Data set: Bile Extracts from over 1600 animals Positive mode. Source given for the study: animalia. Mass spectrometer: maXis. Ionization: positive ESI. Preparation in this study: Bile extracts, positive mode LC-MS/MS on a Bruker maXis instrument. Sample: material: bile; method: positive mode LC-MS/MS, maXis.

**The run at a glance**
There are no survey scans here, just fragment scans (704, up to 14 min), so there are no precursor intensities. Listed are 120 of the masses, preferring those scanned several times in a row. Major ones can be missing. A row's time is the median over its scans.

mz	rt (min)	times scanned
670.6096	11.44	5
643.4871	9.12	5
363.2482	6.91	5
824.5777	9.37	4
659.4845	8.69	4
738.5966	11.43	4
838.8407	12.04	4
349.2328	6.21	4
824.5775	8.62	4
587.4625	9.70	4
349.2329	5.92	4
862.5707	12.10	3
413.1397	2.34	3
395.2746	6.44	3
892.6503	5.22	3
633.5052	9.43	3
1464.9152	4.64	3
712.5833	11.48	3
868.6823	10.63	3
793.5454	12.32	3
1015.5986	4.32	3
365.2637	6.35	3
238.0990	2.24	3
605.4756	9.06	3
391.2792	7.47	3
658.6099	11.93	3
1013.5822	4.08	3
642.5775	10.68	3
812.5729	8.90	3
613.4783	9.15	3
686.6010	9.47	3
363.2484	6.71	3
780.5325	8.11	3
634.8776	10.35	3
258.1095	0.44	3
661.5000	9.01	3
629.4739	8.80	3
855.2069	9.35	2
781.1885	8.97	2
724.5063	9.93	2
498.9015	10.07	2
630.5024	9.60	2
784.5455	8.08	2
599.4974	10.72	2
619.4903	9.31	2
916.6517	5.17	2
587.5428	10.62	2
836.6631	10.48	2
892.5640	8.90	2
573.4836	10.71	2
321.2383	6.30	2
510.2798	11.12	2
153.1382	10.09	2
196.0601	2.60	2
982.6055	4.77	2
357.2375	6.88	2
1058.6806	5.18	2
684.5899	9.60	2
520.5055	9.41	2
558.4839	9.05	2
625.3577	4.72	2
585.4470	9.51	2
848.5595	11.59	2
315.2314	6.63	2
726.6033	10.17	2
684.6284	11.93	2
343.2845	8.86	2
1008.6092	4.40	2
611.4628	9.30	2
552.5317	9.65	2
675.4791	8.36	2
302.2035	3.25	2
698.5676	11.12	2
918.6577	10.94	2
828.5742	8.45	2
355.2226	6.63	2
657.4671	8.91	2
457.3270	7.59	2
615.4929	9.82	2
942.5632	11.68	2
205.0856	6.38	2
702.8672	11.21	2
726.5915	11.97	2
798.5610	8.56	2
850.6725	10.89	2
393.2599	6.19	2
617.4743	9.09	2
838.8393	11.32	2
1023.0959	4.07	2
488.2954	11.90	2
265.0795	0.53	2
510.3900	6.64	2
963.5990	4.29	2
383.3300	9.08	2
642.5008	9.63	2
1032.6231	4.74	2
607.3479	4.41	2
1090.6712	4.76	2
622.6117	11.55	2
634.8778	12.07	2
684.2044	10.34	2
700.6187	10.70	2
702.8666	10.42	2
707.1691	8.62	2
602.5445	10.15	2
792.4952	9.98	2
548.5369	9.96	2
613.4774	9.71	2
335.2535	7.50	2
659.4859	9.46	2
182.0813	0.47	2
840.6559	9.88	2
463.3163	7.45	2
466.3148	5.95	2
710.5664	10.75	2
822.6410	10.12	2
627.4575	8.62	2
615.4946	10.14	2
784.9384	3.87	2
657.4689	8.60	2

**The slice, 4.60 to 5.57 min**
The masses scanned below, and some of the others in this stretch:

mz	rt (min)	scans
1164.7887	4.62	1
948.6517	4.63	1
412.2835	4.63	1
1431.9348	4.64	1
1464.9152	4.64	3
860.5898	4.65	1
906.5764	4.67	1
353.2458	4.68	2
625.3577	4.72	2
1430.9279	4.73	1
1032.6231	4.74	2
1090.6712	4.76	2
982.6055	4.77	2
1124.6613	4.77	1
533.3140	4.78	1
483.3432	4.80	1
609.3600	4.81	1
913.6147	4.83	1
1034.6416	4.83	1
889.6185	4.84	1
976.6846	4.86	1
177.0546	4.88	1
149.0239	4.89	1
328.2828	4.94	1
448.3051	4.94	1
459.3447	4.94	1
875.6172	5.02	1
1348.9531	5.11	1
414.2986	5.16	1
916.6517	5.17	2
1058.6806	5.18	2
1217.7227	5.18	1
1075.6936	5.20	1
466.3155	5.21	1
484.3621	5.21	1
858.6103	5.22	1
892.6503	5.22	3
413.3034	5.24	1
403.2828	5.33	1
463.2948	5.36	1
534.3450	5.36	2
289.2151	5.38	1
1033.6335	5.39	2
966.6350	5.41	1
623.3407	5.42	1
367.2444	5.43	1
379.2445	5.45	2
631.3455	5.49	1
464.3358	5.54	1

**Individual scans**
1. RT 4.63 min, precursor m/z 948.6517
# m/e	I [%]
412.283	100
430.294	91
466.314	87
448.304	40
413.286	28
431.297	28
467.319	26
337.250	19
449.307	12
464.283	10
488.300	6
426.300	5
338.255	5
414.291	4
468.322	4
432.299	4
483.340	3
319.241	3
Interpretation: Ion formula probably C52H90N3O12+. This ion alone may not settle the call. (p = 0.69).
Peak formulas, by exact mass:
m/z 426.300 C27H40NO3+

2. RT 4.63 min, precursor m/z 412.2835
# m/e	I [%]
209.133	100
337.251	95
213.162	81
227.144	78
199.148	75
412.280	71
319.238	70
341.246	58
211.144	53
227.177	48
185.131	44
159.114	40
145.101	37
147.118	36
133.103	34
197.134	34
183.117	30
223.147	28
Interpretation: Neutral losses: C2H5NO2 to 337.251. Small ions: 147.118 C11H15+.

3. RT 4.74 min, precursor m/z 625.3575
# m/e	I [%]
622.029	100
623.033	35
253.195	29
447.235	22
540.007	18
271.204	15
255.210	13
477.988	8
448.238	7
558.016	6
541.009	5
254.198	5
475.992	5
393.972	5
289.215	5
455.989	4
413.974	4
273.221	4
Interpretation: Ion formula probably C33H53O11+. Much of the strong signal is not assigned to this ion.

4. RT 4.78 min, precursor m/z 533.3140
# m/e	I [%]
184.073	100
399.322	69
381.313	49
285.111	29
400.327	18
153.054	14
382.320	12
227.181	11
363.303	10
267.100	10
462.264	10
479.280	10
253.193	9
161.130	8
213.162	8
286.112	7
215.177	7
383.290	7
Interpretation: Unknown.

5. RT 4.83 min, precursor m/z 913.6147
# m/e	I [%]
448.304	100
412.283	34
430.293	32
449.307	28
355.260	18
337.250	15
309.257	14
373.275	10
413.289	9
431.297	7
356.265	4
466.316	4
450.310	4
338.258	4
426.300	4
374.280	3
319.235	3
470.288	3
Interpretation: Ion formula probably C52H85N2O11+. A better scan would help confirm this. (p = 0.73).
Peak formulas, by exact mass:
m/z 309.257 C23H33+
m/z 373.275 C24H37O3+
m/z 412.283 C26H38NO3+
m/z 430.293 C26H40NO4+
m/z 466.316 C26H44NO6+
Chance of each structure for C52H84N2O11 [M+H]+:
CC(CCC(=O)NCC(=O)OC1CCC2(C)C(C1)CC(O)C1C2CC(O)C2(C)C(C(C)CCC(=O)NCC(=O)O)CCC12)C1CCC2C3C(O)CC4CC(O)CCC4(C)C3CC(O)C12C 25%
CC(CCC(=O)NCC(=O)OC1CC2C(C(O)CC3CC(O)CCC32C)C2CCC(C(C)CCC(=O)C(N)C(=O)O)C12C)C1CCC2C3C(O)CC4CC(O)CCC4(C)C3CC(O)C12C 6%
none of these 69%

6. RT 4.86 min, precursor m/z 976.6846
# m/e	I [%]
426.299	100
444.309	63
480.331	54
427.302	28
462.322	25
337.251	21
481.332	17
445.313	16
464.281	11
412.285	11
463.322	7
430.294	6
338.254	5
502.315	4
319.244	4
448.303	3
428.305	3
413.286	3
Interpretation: Ion formula probably C54H94N3O12+. This ion alone may not settle the call. (p = 0.75).
Peak formulas, by exact mass:
m/z 412.285 C26H38NO3+
m/z 462.322 C27H44NO5+
m/z 463.322 C31H43O3+
m/z 464.281 C29H38NO4+

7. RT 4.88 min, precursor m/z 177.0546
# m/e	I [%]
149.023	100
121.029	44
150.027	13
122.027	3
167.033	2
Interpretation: Tentatively Monoethyl phthalate, CCOC(=O)c1ccccc1C(=O)O (C10H10O4, [M+H-H2O]+). (p = 0.60). Class: Benzene and substituted derivatives.
Peak formulas, by exact mass:
m/z 121.029 C7H5O2+
m/z 149.023 C8H5O3+
Chance of each structure for C10H10O4 [M+H-H2O]+:
Monoethyl phthalate, CCOC(=O)c1ccccc1C(=O)O 60%
none of these 40%

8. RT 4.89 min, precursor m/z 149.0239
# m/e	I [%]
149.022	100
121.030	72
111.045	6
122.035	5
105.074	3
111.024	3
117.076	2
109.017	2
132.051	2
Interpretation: Ion formula probably C8H5O3+. A better scan would help confirm this.

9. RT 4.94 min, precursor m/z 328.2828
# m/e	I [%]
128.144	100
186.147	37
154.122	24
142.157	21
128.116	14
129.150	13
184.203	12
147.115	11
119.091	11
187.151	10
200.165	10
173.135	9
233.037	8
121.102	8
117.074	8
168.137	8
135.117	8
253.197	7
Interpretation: Ion formula probably C19H38NO3+. (p = 0.88).
Peak formulas, by exact mass:
m/z 121.102 C9H13+
m/z 128.144 C8H18N+
m/z 135.117 C10H15+
m/z 147.115 C11H15+
m/z 154.122 C9H16NO+
m/z 168.137 C10H18NO+
m/z 200.165 C11H22NO2+
Chance of each structure for C19H37NO3 [M+H]+:
3-[dibutyl-[(Z)-2-hydroxyoct-1-enyl]azaniumyl]propanoate, CCCCCCC(O)=C[N+](CCCC)(CCCC)CCC(=O)[O-] 13%
3-[dibutyl-[(Z)-2-hydroxyoct-2-enyl]azaniumyl]propanoate, CCCCCC=C(O)C[N+](CCCC)(CCCC)CCC(=O)[O-] 5%
none of these 82%

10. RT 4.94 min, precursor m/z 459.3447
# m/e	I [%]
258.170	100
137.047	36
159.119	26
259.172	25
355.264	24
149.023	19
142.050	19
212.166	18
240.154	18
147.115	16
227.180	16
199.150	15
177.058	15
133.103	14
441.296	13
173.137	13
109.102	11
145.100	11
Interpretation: Ion formula probably C29H47O4+. Much of the strong signal is not assigned to this ion.

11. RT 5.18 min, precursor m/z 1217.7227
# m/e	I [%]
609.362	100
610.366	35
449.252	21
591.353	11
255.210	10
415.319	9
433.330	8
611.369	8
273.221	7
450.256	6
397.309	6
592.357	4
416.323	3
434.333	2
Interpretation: Ion formula probably C66H105O20+. This ion alone may not settle the call. Much of the strong signal is not assigned to this ion.

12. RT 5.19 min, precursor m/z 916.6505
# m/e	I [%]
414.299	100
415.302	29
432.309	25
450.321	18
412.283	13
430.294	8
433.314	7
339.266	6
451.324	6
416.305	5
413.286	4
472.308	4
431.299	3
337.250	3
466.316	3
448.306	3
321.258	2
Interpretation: Ion formula probably C52H90N3O10+. This ion alone may not settle the call. (p = 0.84)

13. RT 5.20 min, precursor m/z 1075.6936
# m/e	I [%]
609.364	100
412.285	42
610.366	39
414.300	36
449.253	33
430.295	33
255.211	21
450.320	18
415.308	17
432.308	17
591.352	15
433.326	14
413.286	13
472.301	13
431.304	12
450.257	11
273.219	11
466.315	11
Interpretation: Ion formula probably C52H105N2O16P2+. This ion alone may not settle the call. (p = 0.55).
Peak formulas, by exact mass:
m/z 273.219 C14H29N2O3+
m/z 450.320 C26H44NO5+
m/z 466.315 C26H44NO6+

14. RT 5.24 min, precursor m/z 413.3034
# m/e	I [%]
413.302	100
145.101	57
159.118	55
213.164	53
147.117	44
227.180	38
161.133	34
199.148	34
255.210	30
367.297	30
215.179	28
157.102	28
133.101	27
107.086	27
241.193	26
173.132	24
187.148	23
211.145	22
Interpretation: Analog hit: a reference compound | CC(CCC(O)C(C)C(=O)O)C1CCC2C3C(O)CC4CC(O)CCC4(C)C3CCC12C | [M+H-2H2O]+ | delta -2.0157 | -H2. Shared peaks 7, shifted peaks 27. That gives C27H41O3+. The formula is firmer than the structure.
Peak formulas, by exact mass:
m/z 107.086 C8H11+
m/z 133.101 C10H13+
m/z 145.101 C11H13+
m/z 147.117 C11H15+
m/z 157.102 C12H13+
m/z 159.118 C12H15+
m/z 161.133 C12H17+
m/z 173.132 C13H17+
m/z 187.148 C14H19+
m/z 199.148 C15H19+
m/z 213.164 C16H21+
m/z 215.179 C16H23+
m/z 227.180 C17H23+
m/z 255.210 C19H27+
m/z 413.302 precursor

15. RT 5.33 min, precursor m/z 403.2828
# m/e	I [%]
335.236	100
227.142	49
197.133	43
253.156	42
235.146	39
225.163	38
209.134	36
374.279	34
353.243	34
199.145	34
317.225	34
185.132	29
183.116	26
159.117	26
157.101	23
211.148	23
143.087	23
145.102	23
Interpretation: Composition C25H39O4+; not identified further. (p = 0.99). Class: Steroids and steroid derivatives.
Peak formulas, by exact mass:
m/z 143.087 C11H11+
m/z 145.102 C11H13+
m/z 157.101 C12H13+
m/z 159.117 C12H15+
m/z 183.116 C14H15+
m/z 185.132 C14H17+
m/z 197.133 C15H17+
m/z 209.134 C16H17+
m/z 211.148 C16H19+
m/z 225.163 C17H21+
m/z 227.142 C16H19O+
m/z 317.225 C24H29+
m/z 335.236 C24H31O+
Chance of each structure:
COC(=O)CCC(C)C1CCC2C3C(=O)CC4CC(O)CCC4(C)C3CC(O)C12C as [M+H-H2O]+ 38%
COC(=O)CCC(C)C1CC(O)C2C3C(O)CC4CC(O)CCC4(C)C3CC(O)C12C as [M+H-2H2O]+ 10%
none of these 52%

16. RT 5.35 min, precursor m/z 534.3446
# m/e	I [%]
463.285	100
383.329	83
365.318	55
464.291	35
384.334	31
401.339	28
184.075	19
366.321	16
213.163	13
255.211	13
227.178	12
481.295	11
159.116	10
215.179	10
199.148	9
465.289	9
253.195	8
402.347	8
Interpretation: Ion formula probably C27H52NO7S+.

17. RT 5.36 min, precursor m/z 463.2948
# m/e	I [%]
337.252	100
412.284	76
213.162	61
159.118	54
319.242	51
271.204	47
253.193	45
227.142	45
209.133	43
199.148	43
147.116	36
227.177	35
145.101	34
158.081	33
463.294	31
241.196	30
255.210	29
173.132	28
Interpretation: Small ions: 159.118 C12H15+. Tentative formulas, best first: C29H39N2O3+, score 0.12.

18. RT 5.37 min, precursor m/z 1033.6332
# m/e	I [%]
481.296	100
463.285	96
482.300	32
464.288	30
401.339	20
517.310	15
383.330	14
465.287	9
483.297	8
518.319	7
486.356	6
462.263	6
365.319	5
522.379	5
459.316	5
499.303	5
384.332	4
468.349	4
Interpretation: Ion formula probably C54H97O14S2+. (p = 0.83). Class: Steroids and steroid derivatives.
Peak formulas, by exact mass:
m/z 365.319 C27H41+
m/z 383.330 C27H43O+
m/z 401.339 C27H45O2+
m/z 459.316 C25H47O5S+

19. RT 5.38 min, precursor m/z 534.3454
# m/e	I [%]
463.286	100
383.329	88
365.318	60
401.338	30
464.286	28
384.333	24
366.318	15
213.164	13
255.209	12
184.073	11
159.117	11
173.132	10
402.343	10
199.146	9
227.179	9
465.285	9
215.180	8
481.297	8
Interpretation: Ion formula probably C27H52NO7S+.

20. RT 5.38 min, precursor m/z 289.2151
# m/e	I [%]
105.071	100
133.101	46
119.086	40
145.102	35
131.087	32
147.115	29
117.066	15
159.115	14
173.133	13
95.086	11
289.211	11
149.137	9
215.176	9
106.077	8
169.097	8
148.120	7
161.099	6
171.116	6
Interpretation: Composition C19H29O2+; not identified further. (p = 0.99).
Peak formulas, by exact mass:
m/z 95.086 C7H11+
m/z 105.071 C8H9+
m/z 119.086 C9H11+
m/z 131.087 C10H11+
m/z 133.101 C10H13+
m/z 145.102 C11H13+
m/z 171.116 C13H15+
m/z 173.133 C13H17+

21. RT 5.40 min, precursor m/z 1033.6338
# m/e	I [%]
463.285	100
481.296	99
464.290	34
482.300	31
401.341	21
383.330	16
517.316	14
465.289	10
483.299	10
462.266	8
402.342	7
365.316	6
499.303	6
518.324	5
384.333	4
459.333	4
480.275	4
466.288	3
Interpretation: Ion formula probably C54H97O14S2+. (p = 0.83).
Peak formulas, by exact mass:
m/z 383.330 C27H43O+
m/z 401.341 C27H45O2+

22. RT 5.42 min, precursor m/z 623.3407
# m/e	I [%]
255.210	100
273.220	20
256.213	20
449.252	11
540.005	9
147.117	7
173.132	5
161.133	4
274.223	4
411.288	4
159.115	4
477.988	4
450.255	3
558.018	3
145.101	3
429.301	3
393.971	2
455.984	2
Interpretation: Likely formula C33H50O11 ([M+H]+, ion C33H51O11+). (p = 0.92). Class: Steroids and steroid derivatives.
Peak formulas, by exact mass:
m/z 147.117 C11H15+
m/z 161.133 C12H17+
m/z 173.132 C13H17+
m/z 255.210 C19H27+
m/z 273.220 C19H29O+
m/z 411.288 C27H39O3+
m/z 449.252 C25H37O7+
Chance of each structure for C33H50O11 [M+H]+:
CC1C2C(CC3C4CCC5CC(OC6OC(C(=O)O)C(O)C(O)C6O)CCC5(C)C4CCC32C)OC12CCC(C(=O)O)CO2 (in silico) 14%
none of these 86%

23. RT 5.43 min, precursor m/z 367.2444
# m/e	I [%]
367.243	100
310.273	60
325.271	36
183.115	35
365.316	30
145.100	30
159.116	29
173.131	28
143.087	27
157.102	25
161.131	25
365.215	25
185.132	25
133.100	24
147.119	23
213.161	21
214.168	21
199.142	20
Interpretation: Small ions: 157.102 C12H13+.

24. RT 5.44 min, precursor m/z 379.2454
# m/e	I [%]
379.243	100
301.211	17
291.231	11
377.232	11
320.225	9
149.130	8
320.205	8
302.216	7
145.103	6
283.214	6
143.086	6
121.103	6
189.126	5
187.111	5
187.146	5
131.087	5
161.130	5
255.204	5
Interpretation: Small ions: 143.086 C11H11+, 131.087 C10H11+.

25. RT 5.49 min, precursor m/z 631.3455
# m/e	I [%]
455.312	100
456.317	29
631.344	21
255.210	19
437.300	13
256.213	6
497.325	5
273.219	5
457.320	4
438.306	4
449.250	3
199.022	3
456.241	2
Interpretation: Likely formula C33H52O10 ([M+Na]+, ion C33H52NaO10+). (p = 0.82). Class: Steroids and steroid derivatives.
Peak formulas, by exact mass:
m/z 437.300 C27H42NaO3+
m/z 455.312 C27H44NaO4+
m/z 631.344 precursor

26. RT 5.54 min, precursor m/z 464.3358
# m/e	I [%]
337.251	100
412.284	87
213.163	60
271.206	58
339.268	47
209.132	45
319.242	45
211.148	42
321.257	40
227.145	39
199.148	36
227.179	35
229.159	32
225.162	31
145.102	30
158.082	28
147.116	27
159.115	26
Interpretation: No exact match. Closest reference: glycocholic acid, CC(CCC(=O)NCC(=O)O)C1CCC2C3C(O)CC4CC(O)CCC4(C)C3CC(O)C12C ([M+H-H2O]+ 448.3057), shifted by +16.0313 (+CH4). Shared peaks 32, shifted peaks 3. Ion formula C27H46NO5+. The scaffold is a hypothesis.
Peak formulas, by exact mass:
m/z 145.102 C11H13+
m/z 147.116 C11H15+
m/z 158.082 C7H12NO3+
m/z 159.115 C12H15+
m/z 199.148 C15H19+
m/z 209.132 C16H17+
m/z 211.148 C16H19+
m/z 213.163 C16H21+
m/z 227.145 C16H19O+
m/z 227.179 C17H23+
m/z 229.159 C16H21O+
m/z 319.242 C24H31+
m/z 337.251 C24H33O+
m/z 412.284 C26H38NO3+

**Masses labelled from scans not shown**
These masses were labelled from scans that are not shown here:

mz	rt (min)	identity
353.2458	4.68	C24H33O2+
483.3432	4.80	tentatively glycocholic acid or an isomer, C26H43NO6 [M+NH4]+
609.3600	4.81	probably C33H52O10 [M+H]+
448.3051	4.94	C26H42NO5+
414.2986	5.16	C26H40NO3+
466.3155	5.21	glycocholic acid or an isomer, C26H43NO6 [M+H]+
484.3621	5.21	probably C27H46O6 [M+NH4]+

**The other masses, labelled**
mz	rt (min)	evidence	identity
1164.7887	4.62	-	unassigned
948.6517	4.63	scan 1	tentatively C52H90N3O12+
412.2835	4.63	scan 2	unassigned
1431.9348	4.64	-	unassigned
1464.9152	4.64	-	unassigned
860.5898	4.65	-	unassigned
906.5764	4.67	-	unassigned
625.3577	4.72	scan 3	tentatively C33H53O11+ (the spectrum may be mixed)
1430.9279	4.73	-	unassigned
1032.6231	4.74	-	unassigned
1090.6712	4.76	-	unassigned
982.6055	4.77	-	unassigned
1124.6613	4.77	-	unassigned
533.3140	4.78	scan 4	unassigned
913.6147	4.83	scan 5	tentatively C52H85N2O11+
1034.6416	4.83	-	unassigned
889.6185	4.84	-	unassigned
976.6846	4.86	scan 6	tentatively C54H94N3O12+
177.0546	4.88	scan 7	tentatively Monoethyl phthalate, C10H10O4 [M+H-H2O]+, usually a lab contaminant
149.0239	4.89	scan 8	tentatively C8H5O3+
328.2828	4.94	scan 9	tentatively C19H38NO3+
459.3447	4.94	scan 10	tentatively C29H47O4+ (the spectrum may be mixed)
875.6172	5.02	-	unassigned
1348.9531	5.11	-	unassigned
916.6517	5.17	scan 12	tentatively C52H90N3O10+
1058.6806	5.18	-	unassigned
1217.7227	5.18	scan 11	tentatively C66H105O20+ (the spectrum may be mixed)
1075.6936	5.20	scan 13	tentatively C52H105N2O16P2+
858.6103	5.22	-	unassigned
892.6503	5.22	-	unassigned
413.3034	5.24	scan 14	C27H41O3+
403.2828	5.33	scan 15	C25H39O4+
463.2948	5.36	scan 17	unassigned
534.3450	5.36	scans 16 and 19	tentatively C27H52NO7S+
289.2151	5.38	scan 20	C19H29O2+
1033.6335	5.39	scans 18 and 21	tentatively C54H97O14S2+
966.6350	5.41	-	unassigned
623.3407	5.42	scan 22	probably C33H50O11 [M+H]+
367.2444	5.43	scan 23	unassigned
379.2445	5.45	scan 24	unassigned
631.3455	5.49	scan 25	probably C33H52O10 [M+Na]+
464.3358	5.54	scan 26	C27H46NO5+